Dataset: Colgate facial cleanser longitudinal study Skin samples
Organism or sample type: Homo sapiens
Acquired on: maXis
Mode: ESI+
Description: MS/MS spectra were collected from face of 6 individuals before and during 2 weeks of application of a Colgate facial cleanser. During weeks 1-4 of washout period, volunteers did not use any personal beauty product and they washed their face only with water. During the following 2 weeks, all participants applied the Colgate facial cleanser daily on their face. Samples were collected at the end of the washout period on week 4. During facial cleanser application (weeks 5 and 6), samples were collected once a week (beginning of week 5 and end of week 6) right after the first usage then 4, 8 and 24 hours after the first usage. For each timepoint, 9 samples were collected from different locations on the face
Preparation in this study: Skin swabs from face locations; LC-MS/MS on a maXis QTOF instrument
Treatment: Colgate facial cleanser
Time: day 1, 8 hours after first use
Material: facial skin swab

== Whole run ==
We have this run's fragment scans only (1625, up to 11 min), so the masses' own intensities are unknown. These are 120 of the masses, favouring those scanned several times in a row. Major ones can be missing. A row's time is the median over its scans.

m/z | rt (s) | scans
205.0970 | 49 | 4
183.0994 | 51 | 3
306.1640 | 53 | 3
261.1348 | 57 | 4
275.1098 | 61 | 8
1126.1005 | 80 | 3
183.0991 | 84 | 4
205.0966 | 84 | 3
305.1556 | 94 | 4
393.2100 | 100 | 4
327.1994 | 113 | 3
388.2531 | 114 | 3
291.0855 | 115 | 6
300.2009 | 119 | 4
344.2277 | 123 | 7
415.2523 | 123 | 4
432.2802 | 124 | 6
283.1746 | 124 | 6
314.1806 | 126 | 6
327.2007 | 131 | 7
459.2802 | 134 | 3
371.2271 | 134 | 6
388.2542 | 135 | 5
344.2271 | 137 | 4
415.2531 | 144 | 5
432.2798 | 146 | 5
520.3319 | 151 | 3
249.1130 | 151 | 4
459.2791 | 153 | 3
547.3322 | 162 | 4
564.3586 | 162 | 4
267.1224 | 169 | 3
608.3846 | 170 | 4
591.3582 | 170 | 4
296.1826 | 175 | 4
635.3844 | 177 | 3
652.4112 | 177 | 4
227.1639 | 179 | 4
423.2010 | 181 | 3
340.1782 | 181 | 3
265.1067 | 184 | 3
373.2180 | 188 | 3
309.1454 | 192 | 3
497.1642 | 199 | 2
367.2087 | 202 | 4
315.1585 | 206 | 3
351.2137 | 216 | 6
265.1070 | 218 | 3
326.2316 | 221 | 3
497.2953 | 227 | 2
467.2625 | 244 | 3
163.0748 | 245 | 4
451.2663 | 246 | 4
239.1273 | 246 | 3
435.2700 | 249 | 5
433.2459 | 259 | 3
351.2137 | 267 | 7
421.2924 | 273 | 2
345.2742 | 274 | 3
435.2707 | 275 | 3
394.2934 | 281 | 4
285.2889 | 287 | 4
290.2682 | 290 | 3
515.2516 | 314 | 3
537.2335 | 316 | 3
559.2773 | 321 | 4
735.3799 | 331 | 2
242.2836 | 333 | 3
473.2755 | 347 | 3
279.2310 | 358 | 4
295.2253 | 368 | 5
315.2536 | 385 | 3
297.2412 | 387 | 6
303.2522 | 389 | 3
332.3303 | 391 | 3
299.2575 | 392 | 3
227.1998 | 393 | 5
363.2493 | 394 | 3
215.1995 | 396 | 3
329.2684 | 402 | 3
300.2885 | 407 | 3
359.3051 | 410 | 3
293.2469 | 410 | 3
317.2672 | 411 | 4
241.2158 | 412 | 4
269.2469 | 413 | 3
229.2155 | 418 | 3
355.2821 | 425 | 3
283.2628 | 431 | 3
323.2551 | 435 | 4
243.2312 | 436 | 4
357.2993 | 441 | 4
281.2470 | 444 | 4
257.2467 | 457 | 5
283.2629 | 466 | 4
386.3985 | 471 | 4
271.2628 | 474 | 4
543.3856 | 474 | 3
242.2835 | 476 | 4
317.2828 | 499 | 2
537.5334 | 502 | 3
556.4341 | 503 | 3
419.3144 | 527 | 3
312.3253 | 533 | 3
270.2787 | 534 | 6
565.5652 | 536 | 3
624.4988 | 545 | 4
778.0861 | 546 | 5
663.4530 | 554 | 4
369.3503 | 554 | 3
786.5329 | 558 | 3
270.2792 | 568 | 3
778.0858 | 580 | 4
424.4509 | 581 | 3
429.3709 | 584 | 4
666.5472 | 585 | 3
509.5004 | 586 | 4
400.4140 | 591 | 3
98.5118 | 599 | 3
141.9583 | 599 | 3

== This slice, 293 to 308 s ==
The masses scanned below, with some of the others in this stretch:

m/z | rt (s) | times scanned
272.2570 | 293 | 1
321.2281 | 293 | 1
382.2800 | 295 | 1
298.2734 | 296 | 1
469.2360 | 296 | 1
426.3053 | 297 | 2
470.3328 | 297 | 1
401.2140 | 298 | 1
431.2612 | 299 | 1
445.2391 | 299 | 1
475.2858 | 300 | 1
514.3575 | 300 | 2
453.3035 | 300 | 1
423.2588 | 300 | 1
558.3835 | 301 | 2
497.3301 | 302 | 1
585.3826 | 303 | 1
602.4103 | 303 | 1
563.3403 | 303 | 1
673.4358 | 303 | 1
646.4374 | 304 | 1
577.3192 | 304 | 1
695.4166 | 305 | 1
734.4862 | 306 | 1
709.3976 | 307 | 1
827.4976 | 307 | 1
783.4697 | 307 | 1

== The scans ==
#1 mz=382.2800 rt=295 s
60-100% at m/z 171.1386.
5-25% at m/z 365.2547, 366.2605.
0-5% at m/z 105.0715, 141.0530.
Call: Losses from the precursor: NH3 to 365.2547. Tentative formulas, best first: C18H40NO7+ 0.62. If right, neutral C18H36O7, [M+NH4]+. Under C18H40NO7+: fragment formulas: 365.2547 C18H37O7+, 171.1386 C10H19O2+. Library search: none.

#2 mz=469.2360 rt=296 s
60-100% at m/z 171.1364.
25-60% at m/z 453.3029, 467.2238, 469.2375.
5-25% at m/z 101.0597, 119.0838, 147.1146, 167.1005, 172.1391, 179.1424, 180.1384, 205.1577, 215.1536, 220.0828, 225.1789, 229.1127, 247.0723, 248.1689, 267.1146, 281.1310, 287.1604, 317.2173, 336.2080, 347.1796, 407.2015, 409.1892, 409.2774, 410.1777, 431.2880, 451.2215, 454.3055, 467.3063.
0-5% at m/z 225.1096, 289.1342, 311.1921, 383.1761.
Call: Tentative formulas, best first: C23H37N2O6S+ 0.19. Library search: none.

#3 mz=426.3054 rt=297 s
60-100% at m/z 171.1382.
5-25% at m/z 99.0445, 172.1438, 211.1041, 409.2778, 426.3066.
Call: Ion C20H44NO8+, likely [M+NH4]+ of C20H40O8; structure open. Estimated probability 0.94. Likely class: Fatty Acyls.
Peak formulas, by exact mass:
426.3066 = precursor
409.2778 = C20H41O8+ (loss of NH3)
171.1382 = C10H19O2+
99.0445 = C5H7O2+
Possible structures for C20H40O8 [M+NH4]+ (probability):
CCCCCCCC(=O)OCCOCCOCCOCCOCCOCCO, p=32%
CCCCC(CC)C(=O)OCCOCCOCCOCCOCCOCCO, p=26%
none of these, p=42%

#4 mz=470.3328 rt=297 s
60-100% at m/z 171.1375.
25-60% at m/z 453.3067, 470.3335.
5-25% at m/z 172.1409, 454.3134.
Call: Ion C22H48NO9+, likely [M+NH4]+ of C22H44O9; structure open. Estimated probability 0.99.
Peak formulas, by exact mass:
470.3335 = precursor
453.3067 = C22H45O9+ (loss of NH3)
171.1375 = C10H19O2+
Possible structures for C22H44O9 [M+NH4]+ (probability):
CCCCCCCC(=O)OCCOCCOCCOCCOCCOCCOCCO, p=49%
CCCCC(CC)C(=O)OCCOCCOCCOCCOCCOCCOCCO, p=25%
none of these, p=26%

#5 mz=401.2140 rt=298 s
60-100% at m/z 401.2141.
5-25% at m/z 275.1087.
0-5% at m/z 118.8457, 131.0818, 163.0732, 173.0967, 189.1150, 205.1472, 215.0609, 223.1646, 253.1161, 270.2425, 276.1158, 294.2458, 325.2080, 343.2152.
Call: Ion C18H34NaO8+, likely [M+Na]+ of C18H34O8; structure open. A better scan would help confirm this. Estimated probability 0.91.
Peak formulas, by exact mass:
401.2141 = precursor
275.1087 = C10H20NaO7+
173.0967 = C12H13O+
163.0732 = C8H12NaO2+
Possible structures for C18H34O8 [M+Na]+ (probability):
CCCCCCCC(=O)OCCOCCOCCOCCOCC(=O)O, p=41%
CCCCC(CC)C(=O)OCCOCCOCCOCCOCC(=O)O, p=17%
none of these, p=42%

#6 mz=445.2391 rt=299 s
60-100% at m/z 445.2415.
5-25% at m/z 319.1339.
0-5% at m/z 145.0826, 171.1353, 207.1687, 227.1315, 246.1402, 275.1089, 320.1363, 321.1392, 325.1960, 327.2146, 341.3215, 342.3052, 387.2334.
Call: Ion C20H38NaO9+, likely [M+Na]+ of C20H38O9; structure open. Estimated probability 0.96.
Peak formulas, by exact mass:
445.2415 = precursor
387.2334 = C18H36NaO7+ (loss of C2H2O2)
325.1960 = C16H30NaO5+
319.1339 = C12H24NaO8+
275.1089 = C10H20NaO7+
Possible structures for C20H38O9 [M+Na]+ (probability):
CCCCCCCC(=O)OCCOCCOCCOCCOCCOCC(=O)O, p=45%
CCCCC(CC)C(=O)OCCOCCOCCOCCOCCOCC(=O)O, p=26%
none of these, p=29%

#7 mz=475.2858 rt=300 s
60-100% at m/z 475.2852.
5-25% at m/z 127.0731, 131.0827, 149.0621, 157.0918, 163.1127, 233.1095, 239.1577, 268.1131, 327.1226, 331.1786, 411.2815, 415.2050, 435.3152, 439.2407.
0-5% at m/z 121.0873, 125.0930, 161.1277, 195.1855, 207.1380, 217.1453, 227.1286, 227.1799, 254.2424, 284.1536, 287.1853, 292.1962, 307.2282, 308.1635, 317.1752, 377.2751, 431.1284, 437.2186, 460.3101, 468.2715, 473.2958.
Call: Elutes with scan 4, and the two masses fit one molecule, C22H44O9, as [M+NH4]+ there and [M+Na]+ here. That would make the ion C22H44NaO9+.

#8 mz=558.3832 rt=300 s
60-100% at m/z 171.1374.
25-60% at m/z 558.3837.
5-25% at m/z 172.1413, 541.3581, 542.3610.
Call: Likely CCCCCCCC(=O)OCCOCCOCCOCCOCCOCCOCCOCCOCCO (C26H52O11, [M+NH4]+). Estimated probability 0.74. Likely class: Fatty Acyls.
Peak formulas, by exact mass:
558.3837 = precursor
541.3581 = C26H53O11+ (loss of NH3)
171.1374 = C10H19O2+ (piece *CCOC(=O)CCCCCCC)
Possible structures for C26H52O11 [M+NH4]+ (probability):
CCCCCCCC(=O)OCCOCCOCCOCCOCCOCCOCCOCCOCCO, p=74%
CCCCC(CC)C(=O)OCCOCCOCCOCCOCCOCCOCCOCCOCCO, p=5%
none of these, p=21%

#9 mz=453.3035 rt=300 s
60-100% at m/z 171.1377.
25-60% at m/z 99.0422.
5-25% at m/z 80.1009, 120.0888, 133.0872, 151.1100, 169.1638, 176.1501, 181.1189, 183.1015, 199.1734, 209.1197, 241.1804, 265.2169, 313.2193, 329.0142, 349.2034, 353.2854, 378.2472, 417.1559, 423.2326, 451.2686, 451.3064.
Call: Elutes with scan 4, and together they fit one molecule, C22H44O9, as [M+NH4]+ there and [M+H]+ here. So this ion is probably C22H45O9+.

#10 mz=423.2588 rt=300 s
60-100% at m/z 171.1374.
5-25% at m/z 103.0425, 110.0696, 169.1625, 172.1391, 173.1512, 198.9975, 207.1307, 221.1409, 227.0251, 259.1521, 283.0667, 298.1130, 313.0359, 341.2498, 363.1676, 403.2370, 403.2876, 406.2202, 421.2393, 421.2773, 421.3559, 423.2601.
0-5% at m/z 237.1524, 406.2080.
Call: Comes out with scan 6, and together they fit one molecule, C20H38O9, as [M+Na]+ there and [M+H]+ here. That would make the ion C20H39O9+.

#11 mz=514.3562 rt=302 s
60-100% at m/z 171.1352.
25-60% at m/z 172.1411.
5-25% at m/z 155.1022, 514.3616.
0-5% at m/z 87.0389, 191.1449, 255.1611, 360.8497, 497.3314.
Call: Composition C24H52NO10+; not identified further. A better scan would help confirm this. Some main peaks are unassigned, so the spectrum may be mixed.

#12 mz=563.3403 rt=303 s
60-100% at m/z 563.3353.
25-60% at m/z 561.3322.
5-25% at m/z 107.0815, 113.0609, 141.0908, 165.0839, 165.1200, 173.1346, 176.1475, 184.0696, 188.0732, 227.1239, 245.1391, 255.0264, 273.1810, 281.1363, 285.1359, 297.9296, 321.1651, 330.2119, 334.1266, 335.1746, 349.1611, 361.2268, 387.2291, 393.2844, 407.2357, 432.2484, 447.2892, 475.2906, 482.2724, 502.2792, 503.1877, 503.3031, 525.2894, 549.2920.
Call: Elutes with scan 8, and the two masses fit one molecule, C26H52O11, as [M+NH4]+ there and [M+Na]+ here. So this ion is probably C26H52NaO11+.

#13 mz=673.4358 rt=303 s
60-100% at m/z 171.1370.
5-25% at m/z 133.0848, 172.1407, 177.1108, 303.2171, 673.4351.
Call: Tentatively CCCCCCCC(=O)OCCOCCOCCOCCOCCOCCOCCOCCOCCOCCOCCOCCO (C32H64O14, [M+H]+). Estimated probability 0.69.
Peak formulas, by exact mass:
673.4351 = precursor
303.2171 = C16H31O5+
177.1108 = C8H17O4+
171.1370 = C10H19O2+
133.0848 = C6H13O3+
Possible structures for C32H64O14 [M+H]+ (probability):
CCCCCCCC(=O)OCCOCCOCCOCCOCCOCCOCCOCCOCCOCCOCCOCCO, p=69%
CCCCC(CC)C(=O)OCCOCCOCCOCCOCCOCCOCCOCCOCCOCCOCCOCCO, p=8%
none of these, p=23%

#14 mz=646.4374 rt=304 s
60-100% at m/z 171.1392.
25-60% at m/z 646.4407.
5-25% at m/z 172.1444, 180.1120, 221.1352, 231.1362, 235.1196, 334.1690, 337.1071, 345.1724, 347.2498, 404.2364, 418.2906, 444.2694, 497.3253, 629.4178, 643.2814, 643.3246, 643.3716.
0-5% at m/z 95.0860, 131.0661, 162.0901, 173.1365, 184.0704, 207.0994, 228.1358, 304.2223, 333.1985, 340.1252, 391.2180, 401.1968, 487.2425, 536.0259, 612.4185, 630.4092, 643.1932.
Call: Best ion formula, uncertain: C30H64NO13+. This ion alone may not settle the call.

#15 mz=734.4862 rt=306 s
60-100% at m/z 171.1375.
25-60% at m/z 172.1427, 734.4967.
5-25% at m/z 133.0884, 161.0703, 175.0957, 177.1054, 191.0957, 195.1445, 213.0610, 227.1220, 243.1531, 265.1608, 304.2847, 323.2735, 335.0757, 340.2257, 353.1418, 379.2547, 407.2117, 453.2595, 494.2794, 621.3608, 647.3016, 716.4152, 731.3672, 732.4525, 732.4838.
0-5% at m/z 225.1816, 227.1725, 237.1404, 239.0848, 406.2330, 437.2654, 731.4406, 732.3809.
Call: Tentatively CCCCCCCC(=O)OCCOCCOCCOCCOCCOCCOCCOCCOCCOCCOCCOCCOCCO (C34H68O15, [M+NH4]+). Estimated probability 0.68. Likely class: Fatty Acyls. A better scan would help confirm this.
Peak formulas, by exact mass:
734.4967 = precursor
353.1418 = C14H25O10+
340.2257 = C22H30NO2+
323.2735 = C24H35+
304.2847 = C17H38NO3+
239.0848 = C19H11+
213.0610 = C6H13O8+
175.0957 = C8H15O4+
171.1375 = C10H19O2+
Possible structures for C34H68O15 [M+NH4]+ (probability):
CCCCCCCC(=O)OCCOCCOCCOCCOCCOCCOCCOCCOCCOCCOCCOCCOCCO, p=68%
CCCCC(CC)C(=O)OCCOCCOCCOCCOCCOCCOCCOCCOCCOCCOCCOCCOCCO, p=3%
none of these, p=29%

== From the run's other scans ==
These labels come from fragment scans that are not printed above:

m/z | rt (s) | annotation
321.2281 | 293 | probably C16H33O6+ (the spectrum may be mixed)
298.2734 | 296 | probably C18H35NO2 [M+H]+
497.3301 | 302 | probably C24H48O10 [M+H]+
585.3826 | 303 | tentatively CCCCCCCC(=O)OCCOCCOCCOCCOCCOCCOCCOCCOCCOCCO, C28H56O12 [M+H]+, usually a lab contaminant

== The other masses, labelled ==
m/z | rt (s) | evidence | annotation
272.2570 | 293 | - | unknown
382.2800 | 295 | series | probably an ethoxylated polymer, one of a series with steps of C2H4O
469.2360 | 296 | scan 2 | unknown
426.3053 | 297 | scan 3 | probably C20H40O8 [M+NH4]+, in a PEG-type series, so probably a contaminant
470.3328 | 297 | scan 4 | probably C22H44O9 [M+NH4]+, in a PEG-type series, so probably a contaminant
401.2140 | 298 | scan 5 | probably C18H34O8 [M+Na]+
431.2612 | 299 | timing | probably [M+Na]+ of the molecule that gives 426.3053 (C20H40O8), in a PEG-type series, so probably a contaminant
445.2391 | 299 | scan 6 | probably C20H38O9 [M+Na]+
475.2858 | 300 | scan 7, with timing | probably [M+Na]+ of the molecule that gives 470.3328 (C22H44O9), in a PEG-type series, so probably a contaminant
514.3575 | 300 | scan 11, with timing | probably [M+NH4]+ of the molecule that gives 497.3301 (C24H48O10)
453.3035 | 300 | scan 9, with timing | probably [M+H]+ of the molecule that gives 470.3328 (C22H44O9), in a PEG-type series, so probably a contaminant
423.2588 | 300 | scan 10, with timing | probably [M+H]+ of the molecule that gives 445.2391 (C20H38O9)
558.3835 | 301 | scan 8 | likely CCCCCCCC(=O)OCCOCCOCCOCCOCCOCCOCCOCCOCCO, C26H52O11 [M+NH4]+, usually a lab contaminant
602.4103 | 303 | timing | probably [M+NH4]+ of the molecule that gives 585.3826 (tentatively CCCCCCCC(=O)OCCOCCOCCOCCOCCOCCOCCOCCOCCOCCO), usually a lab contaminant
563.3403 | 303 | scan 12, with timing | probably [M+Na]+ of the molecule that gives 558.3835 (likely CCCCCCCC(=O)OCCOCCOCCOCCOCCOCCOCCOCCOCCO), usually a lab contaminant
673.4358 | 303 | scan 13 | tentatively CCCCCCCC(=O)OCCOCCOCCOCCOCCOCCOCCOCCOCCOCCOCCOCCO, C32H64O14 [M+H]+, usually a lab contaminant
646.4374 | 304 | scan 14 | tentatively C30H64NO13+, in a PEG-type series, so probably a contaminant
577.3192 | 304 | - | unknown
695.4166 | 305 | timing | probably [M+Na]+ of the molecule that gives 673.4358 (C32H64O14), usually a lab contaminant
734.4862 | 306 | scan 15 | tentatively CCCCCCCC(=O)OCCOCCOCCOCCOCCOCCOCCOCCOCCOCCOCCOCCOCCO, C34H68O15 [M+NH4]+, usually a lab contaminant
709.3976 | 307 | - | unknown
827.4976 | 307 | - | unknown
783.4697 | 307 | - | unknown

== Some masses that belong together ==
- At 297 s, 2 masses probably come from one molecule, C20H40O8, in a PEG-type series, so probably a contaminant: 426.3053 [M+NH4]+ and 431.2612 [M+Na]+.
- At 297 s, 3 masses probably come from one molecule, C22H44O9, in a PEG-type series, so probably a contaminant: 470.3328 [M+NH4]+, 453.3035 [M+H]+ and 475.2858 [M+Na]+.
- At 299 s, 2 masses probably come from one molecule, C20H38O9: 445.2391 [M+Na]+ and 423.2588 [M+H]+.
- At 301 s, 2 masses probably come from one molecule, likely CCCCCCCC(=O)OCCOCCOCCOCCOCCOCCOCCOCCOCCO (C26H52O11), usually a lab contaminant: 558.3835 [M+NH4]+ and 563.3403 [M+Na]+.
- At 302 s, 2 masses probably come from one molecule, C24H48O10: 497.3301 [M+H]+ and 514.3575 [M+NH4]+.
- At 303 s, 2 masses probably come from one molecule, tentatively CCCCCCCC(=O)OCCOCCOCCOCCOCCOCCOCCOCCOCCOCCO (C28H56O12), usually a lab contaminant: 585.3826 [M+H]+ and 602.4103 [M+NH4]+.
- At 303 s, 2 masses probably come from one molecule, tentatively CCCCCCCC(=O)OCCOCCOCCOCCOCCOCCOCCOCCOCCOCCOCCOCCO (C32H64O14), usually a lab contaminant: 673.4358 [M+H]+ and 695.4166 [M+Na]+.